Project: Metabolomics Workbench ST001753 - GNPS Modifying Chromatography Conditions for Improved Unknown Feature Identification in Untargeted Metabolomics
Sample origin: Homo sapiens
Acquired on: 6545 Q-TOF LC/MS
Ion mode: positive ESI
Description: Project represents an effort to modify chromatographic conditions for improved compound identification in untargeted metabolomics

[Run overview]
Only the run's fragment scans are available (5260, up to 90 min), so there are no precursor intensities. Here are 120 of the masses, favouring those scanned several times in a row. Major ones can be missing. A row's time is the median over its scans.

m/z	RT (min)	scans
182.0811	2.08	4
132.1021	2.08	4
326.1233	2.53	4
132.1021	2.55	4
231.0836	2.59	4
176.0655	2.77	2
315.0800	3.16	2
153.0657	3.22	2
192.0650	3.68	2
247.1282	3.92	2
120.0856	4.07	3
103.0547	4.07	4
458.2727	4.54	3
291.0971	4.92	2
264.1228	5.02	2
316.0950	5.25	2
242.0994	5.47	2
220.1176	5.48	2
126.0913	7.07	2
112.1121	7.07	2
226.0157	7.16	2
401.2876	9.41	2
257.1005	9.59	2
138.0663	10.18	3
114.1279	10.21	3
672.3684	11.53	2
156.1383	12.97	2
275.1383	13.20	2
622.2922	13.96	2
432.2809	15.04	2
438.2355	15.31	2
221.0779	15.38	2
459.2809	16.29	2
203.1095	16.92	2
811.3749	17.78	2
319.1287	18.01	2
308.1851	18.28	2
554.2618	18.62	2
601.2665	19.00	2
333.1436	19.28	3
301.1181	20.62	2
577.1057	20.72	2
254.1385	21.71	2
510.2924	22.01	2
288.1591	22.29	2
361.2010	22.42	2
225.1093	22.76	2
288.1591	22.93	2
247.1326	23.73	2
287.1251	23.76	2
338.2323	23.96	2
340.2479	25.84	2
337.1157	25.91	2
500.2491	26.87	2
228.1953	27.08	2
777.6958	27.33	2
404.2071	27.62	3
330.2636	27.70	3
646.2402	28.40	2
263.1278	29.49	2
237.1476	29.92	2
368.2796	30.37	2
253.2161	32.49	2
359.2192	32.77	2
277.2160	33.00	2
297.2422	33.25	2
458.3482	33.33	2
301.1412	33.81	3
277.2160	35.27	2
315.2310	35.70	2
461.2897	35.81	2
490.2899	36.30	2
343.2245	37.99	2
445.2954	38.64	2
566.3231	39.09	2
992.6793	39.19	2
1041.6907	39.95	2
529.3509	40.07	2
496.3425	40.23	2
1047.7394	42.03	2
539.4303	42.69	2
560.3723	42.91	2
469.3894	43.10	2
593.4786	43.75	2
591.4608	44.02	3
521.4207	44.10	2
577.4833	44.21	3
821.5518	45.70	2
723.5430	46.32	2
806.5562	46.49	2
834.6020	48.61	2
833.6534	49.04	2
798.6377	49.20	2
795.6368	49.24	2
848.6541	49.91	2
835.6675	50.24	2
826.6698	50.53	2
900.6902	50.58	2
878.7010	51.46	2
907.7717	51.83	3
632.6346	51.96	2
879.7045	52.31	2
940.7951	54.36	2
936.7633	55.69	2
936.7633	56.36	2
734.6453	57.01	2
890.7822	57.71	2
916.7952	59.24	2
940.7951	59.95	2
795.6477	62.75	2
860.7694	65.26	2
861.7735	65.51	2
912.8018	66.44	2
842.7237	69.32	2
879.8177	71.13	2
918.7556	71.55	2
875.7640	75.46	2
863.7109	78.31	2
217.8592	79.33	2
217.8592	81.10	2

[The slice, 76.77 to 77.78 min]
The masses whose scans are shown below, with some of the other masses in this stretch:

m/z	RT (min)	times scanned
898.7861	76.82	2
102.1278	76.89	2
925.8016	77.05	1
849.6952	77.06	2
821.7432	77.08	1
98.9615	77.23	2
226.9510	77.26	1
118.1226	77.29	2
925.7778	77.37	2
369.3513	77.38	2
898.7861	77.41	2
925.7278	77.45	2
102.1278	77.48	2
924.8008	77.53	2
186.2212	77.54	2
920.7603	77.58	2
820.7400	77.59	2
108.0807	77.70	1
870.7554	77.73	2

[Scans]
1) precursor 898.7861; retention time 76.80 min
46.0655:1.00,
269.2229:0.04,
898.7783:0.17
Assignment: Tentative composition C57H104NO6+. (p = 0.68)

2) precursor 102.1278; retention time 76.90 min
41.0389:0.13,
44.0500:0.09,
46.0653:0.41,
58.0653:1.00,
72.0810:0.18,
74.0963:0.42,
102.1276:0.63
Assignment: [M+H]+ of C6H15N; a weak lead is Triethylamine, CCN(CC)CC or something close to it. (p = 0.50). Likely class: Organonitrogen compounds.
Candidates for C6H15N [M+H]+, with the chance of each:
- Triethylamine, CCN(CC)CC: 48%
- not listed: 52%
Peak formulas, by exact mass:
- 41.0389 C3H5+
- 44.0500 C2H6N+ (C4H10 lost)
- 46.0653 C2H8N+ (C4H8 lost)
- 58.0653 C3H8N+ (C3H8 lost)
- 72.0810 C4H10N+ (C2H6 lost)
- 74.0963 C4H12N+ (C2H4 lost)
- 102.1276 C6H16N+ precursor

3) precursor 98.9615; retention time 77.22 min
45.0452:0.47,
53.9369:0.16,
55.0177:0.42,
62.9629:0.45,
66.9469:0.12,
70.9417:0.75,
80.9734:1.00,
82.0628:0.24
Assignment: Likely inorganic or metal-containing ion. (p = 0.80)

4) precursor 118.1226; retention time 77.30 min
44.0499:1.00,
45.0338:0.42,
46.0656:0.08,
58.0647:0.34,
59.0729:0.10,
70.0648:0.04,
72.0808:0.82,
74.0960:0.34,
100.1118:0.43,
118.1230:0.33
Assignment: N,N-Diethylethanolamine, C6H15NO, [M+H]+, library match (level 2). SMILES C(O)CN(CC)CC. Class: Organic nitrogen compounds / Organonitrogen compounds.
Peak formulas, by exact mass:
- 44.0499 C2H6N+ (C4H10O lost)
- 45.0338 C2H5O+ (C4H11N lost)
- 46.0656 C2H8N+ (C4H8O lost)
- 58.0647 C3H8N+ (C3H8O lost)
- 70.0648 C4H8N+
- 72.0808 C4H10N+ (C2H6O lost)
- 74.0960 C4H12N+ (C2H4O lost)
- 100.1118 C6H14N+ (H2O lost)
- 118.1230 C6H16NO+ precursor

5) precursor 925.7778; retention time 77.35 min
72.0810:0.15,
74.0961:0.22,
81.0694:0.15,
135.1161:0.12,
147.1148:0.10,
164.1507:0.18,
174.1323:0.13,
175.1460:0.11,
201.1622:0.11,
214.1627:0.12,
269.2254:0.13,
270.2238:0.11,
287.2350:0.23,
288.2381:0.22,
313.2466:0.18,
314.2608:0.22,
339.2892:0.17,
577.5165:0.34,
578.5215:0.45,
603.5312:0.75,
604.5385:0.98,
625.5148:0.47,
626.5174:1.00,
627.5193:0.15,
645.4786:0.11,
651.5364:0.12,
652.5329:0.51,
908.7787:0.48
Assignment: Small ions: 135.1161 C10H15+, 81.0694 C6H9+, 74.0961 C4H12N+, 72.0810 C4H10N+. No formula scored well. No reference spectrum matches.

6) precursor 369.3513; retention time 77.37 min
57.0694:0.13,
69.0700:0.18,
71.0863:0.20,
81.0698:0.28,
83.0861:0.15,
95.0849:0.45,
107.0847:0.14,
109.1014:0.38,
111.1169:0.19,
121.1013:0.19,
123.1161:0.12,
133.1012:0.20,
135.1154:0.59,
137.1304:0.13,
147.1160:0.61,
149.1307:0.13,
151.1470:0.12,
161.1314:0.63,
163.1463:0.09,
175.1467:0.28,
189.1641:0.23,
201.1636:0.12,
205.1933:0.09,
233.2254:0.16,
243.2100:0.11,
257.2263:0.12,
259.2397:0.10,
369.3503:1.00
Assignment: [M+H-2H2O]+ of C27H48O2; a weak lead is 5-beta-cholestan-3-beta,6-beta-diol, CC(C)CCCC(C)C1CCC2C3CC(O)C4CC(O)CCC4(C)C3CCC12C or something close to it. (p = 0.67).
Peak formulas, by exact mass:
- 57.0694 C4H9+
- 69.0700 C5H9+
- 71.0863 C5H11+
- 81.0698 C6H9+
- 83.0861 C6H11+
- 95.0849 C7H11+
- 107.0847 C8H11+
- 109.1014 C8H13+
- 111.1169 C8H15+
- 121.1013 C9H13+
- 123.1161 C9H15+
- 133.1012 C10H13+
- 147.1160 C11H15+
- 151.1470 C11H19+
- 161.1314 C12H17+
- 189.1641 C14H21+
- 201.1636 C15H21+
- 233.2254 C17H29+
- 243.2100 C18H27+
- 257.2263 C19H29+
- 369.3503 C27H45+ precursor

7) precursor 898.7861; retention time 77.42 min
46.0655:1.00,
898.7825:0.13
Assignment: Tentative composition C57H104NO6+. (p = 0.68)

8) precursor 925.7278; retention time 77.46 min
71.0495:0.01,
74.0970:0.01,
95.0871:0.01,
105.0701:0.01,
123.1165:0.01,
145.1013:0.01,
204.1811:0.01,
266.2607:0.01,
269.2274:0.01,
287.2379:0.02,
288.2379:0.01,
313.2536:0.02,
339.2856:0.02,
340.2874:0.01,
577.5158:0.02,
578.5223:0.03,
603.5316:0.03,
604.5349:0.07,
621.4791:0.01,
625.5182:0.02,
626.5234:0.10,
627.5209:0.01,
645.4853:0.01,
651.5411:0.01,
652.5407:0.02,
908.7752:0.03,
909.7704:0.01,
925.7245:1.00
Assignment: Small ions: 145.1013 C11H13+, 123.1165 C9H15+, 105.0701 C8H9+, 74.0970 C4H12N+, 71.0495 C4H7O+. No formula scored well. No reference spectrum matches.

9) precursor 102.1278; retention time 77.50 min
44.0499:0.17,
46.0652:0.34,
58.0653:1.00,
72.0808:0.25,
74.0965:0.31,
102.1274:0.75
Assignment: [M+H]+ of C6H15N; a weak lead is Triethylamine, CCN(CC)CC or something close to it. (p = 0.50). Likely class: Organonitrogen compounds.
Candidates for C6H15N [M+H]+, with the chance of each:
- Triethylamine, CCN(CC)CC: 48%
- not listed: 52%
Peak formulas, by exact mass:
- 44.0499 C2H6N+ (C4H10 lost)
- 46.0652 C2H8N+ (C4H8 lost)
- 58.0653 C3H8N+ (C3H8 lost)
- 72.0808 C4H10N+ (C2H6 lost)
- 74.0965 C4H12N+ (C2H4 lost)
- 102.1274 C6H16N+ precursor

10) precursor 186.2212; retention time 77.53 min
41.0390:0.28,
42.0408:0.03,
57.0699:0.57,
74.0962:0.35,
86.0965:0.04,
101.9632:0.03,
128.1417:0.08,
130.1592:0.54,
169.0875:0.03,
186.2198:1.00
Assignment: Ion formula C12H28N+; adduct and structure open. (p = 1.00). Likely class: Organonitrogen compounds.
Peak formulas, by exact mass:
- 41.0390 C3H5+
- 57.0699 C4H9+
- 74.0962 C4H12N+
- 86.0965 C5H12N+
- 130.1592 C8H20N+ (C4H8 lost)
- 186.2198 C12H28N+ precursor

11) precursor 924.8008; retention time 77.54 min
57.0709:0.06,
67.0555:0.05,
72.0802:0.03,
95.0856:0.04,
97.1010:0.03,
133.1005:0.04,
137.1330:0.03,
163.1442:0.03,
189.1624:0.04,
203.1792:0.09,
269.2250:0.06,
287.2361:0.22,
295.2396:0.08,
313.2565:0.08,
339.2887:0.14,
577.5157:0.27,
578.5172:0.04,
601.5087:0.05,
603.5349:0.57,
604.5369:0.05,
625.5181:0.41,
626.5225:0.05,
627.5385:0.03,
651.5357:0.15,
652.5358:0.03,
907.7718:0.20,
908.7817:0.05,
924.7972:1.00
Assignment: triacylglycerol; TG 56:6; C59H102O6; [M+NH4]+.
Peak formulas, by exact mass:
- 72.0802 C4H10N+
- 95.0856 C7H11+
- 97.1010 C7H13+
- 133.1005 C10H13+
- 137.1330 C10H17+
- 189.1624 C14H21+
- 203.1792 C15H23+
- 269.2250 C20H29+
- 287.2361 C20H31O+
- 339.2887 C21H39O3+
- 577.5157 C37H69O4+
- 603.5349 C39H71O4+
- 625.5181 C41H69O4+
- 651.5357 C43H71O4+
- 907.7718 C59H103O6+ (NH3 lost)
- 924.7972 C59H106NO6+ precursor

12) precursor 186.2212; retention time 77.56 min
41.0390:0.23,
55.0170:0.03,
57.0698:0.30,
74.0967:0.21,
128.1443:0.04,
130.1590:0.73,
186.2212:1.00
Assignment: Ion formula C12H28N+; adduct and structure open. (p = 1.00). Likely class: Organonitrogen compounds.
Peak formulas, by exact mass:
- 41.0390 C3H5+
- 57.0698 C4H9+
- 74.0967 C4H12N+
- 130.1590 C8H20N+ (C4H8 lost)
- 186.2212 C12H28N+ precursor

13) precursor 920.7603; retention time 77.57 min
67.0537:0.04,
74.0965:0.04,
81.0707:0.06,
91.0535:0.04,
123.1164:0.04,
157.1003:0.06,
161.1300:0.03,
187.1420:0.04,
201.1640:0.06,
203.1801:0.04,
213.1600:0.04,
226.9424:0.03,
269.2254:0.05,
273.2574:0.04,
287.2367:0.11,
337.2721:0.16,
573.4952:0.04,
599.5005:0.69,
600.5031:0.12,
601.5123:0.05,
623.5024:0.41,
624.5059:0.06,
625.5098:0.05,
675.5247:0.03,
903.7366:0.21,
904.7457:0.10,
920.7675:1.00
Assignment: Small ions: 157.1003 C12H13+, 123.1164 C9H15+, 91.0535 C7H7+, 74.0965 C4H12N+, 67.0537 C5H7+. No formula scored well. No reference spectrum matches.

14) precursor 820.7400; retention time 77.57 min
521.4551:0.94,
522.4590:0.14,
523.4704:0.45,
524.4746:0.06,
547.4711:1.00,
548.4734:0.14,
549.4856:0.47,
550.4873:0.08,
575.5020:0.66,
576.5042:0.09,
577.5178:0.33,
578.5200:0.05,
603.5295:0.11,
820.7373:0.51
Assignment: Level 3: TG 48:2 | C51H94O6 | [M+NH4]+.
Peak formulas, by exact mass:
- 521.4551 C33H61O4+
- 523.4704 C33H63O4+
- 547.4711 C35H63O4+
- 549.4856 C35H65O4+
- 575.5020 C37H67O4+
- 577.5178 C37H69O4+
- 820.7373 C51H98NO6+ precursor

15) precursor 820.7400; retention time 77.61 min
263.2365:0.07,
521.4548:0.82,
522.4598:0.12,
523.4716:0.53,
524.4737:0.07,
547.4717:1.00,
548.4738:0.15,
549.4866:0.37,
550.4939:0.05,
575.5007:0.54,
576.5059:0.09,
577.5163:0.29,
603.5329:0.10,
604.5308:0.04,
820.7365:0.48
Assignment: Lipid: TG 48:2 (C51H94O6, [M+NH4]+).
Peak formulas, by exact mass:
- 263.2365 C18H31O+
- 521.4548 C33H61O4+
- 523.4716 C33H63O4+
- 547.4717 C35H63O4+
- 549.4866 C35H65O4+
- 575.5007 C37H67O4+
- 577.5163 C37H69O4+
- 603.5329 C39H71O4+
- 604.5308 C38H70NO4+
- 820.7365 C51H98NO6+ precursor

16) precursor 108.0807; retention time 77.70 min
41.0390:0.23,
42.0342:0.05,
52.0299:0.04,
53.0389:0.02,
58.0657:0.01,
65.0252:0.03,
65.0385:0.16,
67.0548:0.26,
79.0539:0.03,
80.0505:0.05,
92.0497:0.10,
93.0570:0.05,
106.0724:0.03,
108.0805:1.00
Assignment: 2,6-Dimethylpyridine, C7H9N, [M+H]+, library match (level 2). SMILES Cc1cccc(C)n1. Class: Organoheterocyclic compounds / Pyridines and derivatives.
Peak formulas, by exact mass:
- 41.0390 C3H5+ (C4H5N lost)
- 42.0342 C2H4N+ (C5H6 lost)
- 65.0385 C5H5+ (C2H5N lost)
- 67.0548 C5H7+ (C2H3N lost)
- 79.0539 C6H7+ (CH3N lost)
- 92.0497 C6H6N+ (CH4 lost)
- 93.0570 C6H7N+•
- 108.0805 C7H10N+ precursor

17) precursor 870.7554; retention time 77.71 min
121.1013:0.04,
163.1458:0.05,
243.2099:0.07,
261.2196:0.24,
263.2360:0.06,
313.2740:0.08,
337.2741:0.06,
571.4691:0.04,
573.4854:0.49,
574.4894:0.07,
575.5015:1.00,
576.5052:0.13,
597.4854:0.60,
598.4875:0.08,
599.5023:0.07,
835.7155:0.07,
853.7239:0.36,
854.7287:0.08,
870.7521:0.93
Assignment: Level 3: TG 52:5 | C55H96O6 | [M+NH4]+.
Peak formulas, by exact mass:
- 121.1013 C9H13+
- 243.2099 C18H27+
- 261.2196 C18H29O+
- 263.2360 C18H31O+
- 313.2740 C19H37O3+
- 337.2741 C21H37O3+
- 571.4691 C37H63O4+
- 573.4854 C37H65O4+
- 575.5015 C37H67O4+
- 597.4854 C39H65O4+
- 599.5023 C39H67O4+
- 835.7155 C55H95O5+ (H2O + NH3 lost)
- 853.7239 C55H97O6+ (NH3 lost)
- 870.7521 C55H100NO6+ precursor

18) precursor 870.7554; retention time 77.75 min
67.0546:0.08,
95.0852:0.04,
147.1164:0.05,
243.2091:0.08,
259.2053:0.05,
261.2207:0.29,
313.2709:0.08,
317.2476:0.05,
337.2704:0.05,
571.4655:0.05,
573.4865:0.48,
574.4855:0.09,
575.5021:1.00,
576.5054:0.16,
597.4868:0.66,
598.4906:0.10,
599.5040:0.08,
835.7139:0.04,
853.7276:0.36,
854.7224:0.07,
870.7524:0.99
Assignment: Level 3: TG 52:5 | C55H96O6 | [M+NH4]+.
Peak formulas, by exact mass:
- 67.0546 C5H7+
- 95.0852 C7H11+
- 147.1164 C11H15+
- 243.2091 C18H27+
- 259.2053 C18H27O+
- 261.2207 C18H29O+
- 317.2476 C21H33O2+
- 573.4865 C37H65O4+
- 575.5021 C37H67O4+
- 597.4868 C39H65O4+
- 599.5040 C39H67O4+
- 835.7139 C55H95O5+ (H2O + NH3 lost)
- 853.7276 C55H97O6+ (NH3 lost)
- 854.7224 C54H96NO6+ (CH4 lost)
- 870.7524 C55H100NO6+ precursor

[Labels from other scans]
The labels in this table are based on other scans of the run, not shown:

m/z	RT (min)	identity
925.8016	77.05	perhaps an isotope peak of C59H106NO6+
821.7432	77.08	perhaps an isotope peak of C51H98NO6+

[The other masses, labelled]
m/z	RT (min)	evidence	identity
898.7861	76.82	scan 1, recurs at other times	tentatively C57H104NO6+ (perhaps background, or a peak's tail)
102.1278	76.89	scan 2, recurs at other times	tentatively Triethylamine or an isomer, C6H15N [M+H]+, usually a lab contaminant (perhaps background, or a peak's tail)
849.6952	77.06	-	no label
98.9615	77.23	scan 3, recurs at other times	probably an inorganic or metal-containing ion (perhaps background, or a peak's tail)
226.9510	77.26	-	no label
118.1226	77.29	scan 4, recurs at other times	putatively N,N-Diethylethanolamine, C6H15NO [M+H]+, usually a lab contaminant (perhaps background, or a peak's tail)
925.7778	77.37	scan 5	no label
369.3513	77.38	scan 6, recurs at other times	tentatively 5-beta-cholestan-3-beta,6-beta-diol or an isomer, C27H48O2 [M+H-2H2O]+ (perhaps background, or a peak's tail)
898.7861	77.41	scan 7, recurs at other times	tentatively C57H104NO6+ (perhaps background, or a peak's tail)
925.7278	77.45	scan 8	no label
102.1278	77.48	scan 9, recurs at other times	tentatively Triethylamine or an isomer, C6H15N [M+H]+, usually a lab contaminant (perhaps background, or a peak's tail)
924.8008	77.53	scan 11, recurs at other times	TG 56:6, C59H102O6 [M+NH4]+ (perhaps background, or a peak's tail)
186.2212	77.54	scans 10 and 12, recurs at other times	C12H28N+ (perhaps background, or a peak's tail)
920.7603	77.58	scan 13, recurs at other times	no label (perhaps background, or a peak's tail)
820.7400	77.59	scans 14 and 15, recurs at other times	TG 48:2, C51H94O6 [M+NH4]+ (perhaps background, or a peak's tail)
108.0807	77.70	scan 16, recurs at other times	putatively 2,6-Dimethylpyridine, C7H9N [M+H]+, usually a lab contaminant (perhaps background, or a peak's tail)
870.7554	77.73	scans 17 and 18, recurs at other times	TG 52:5, C55H96O6 [M+NH4]+ (perhaps background, or a peak's tail)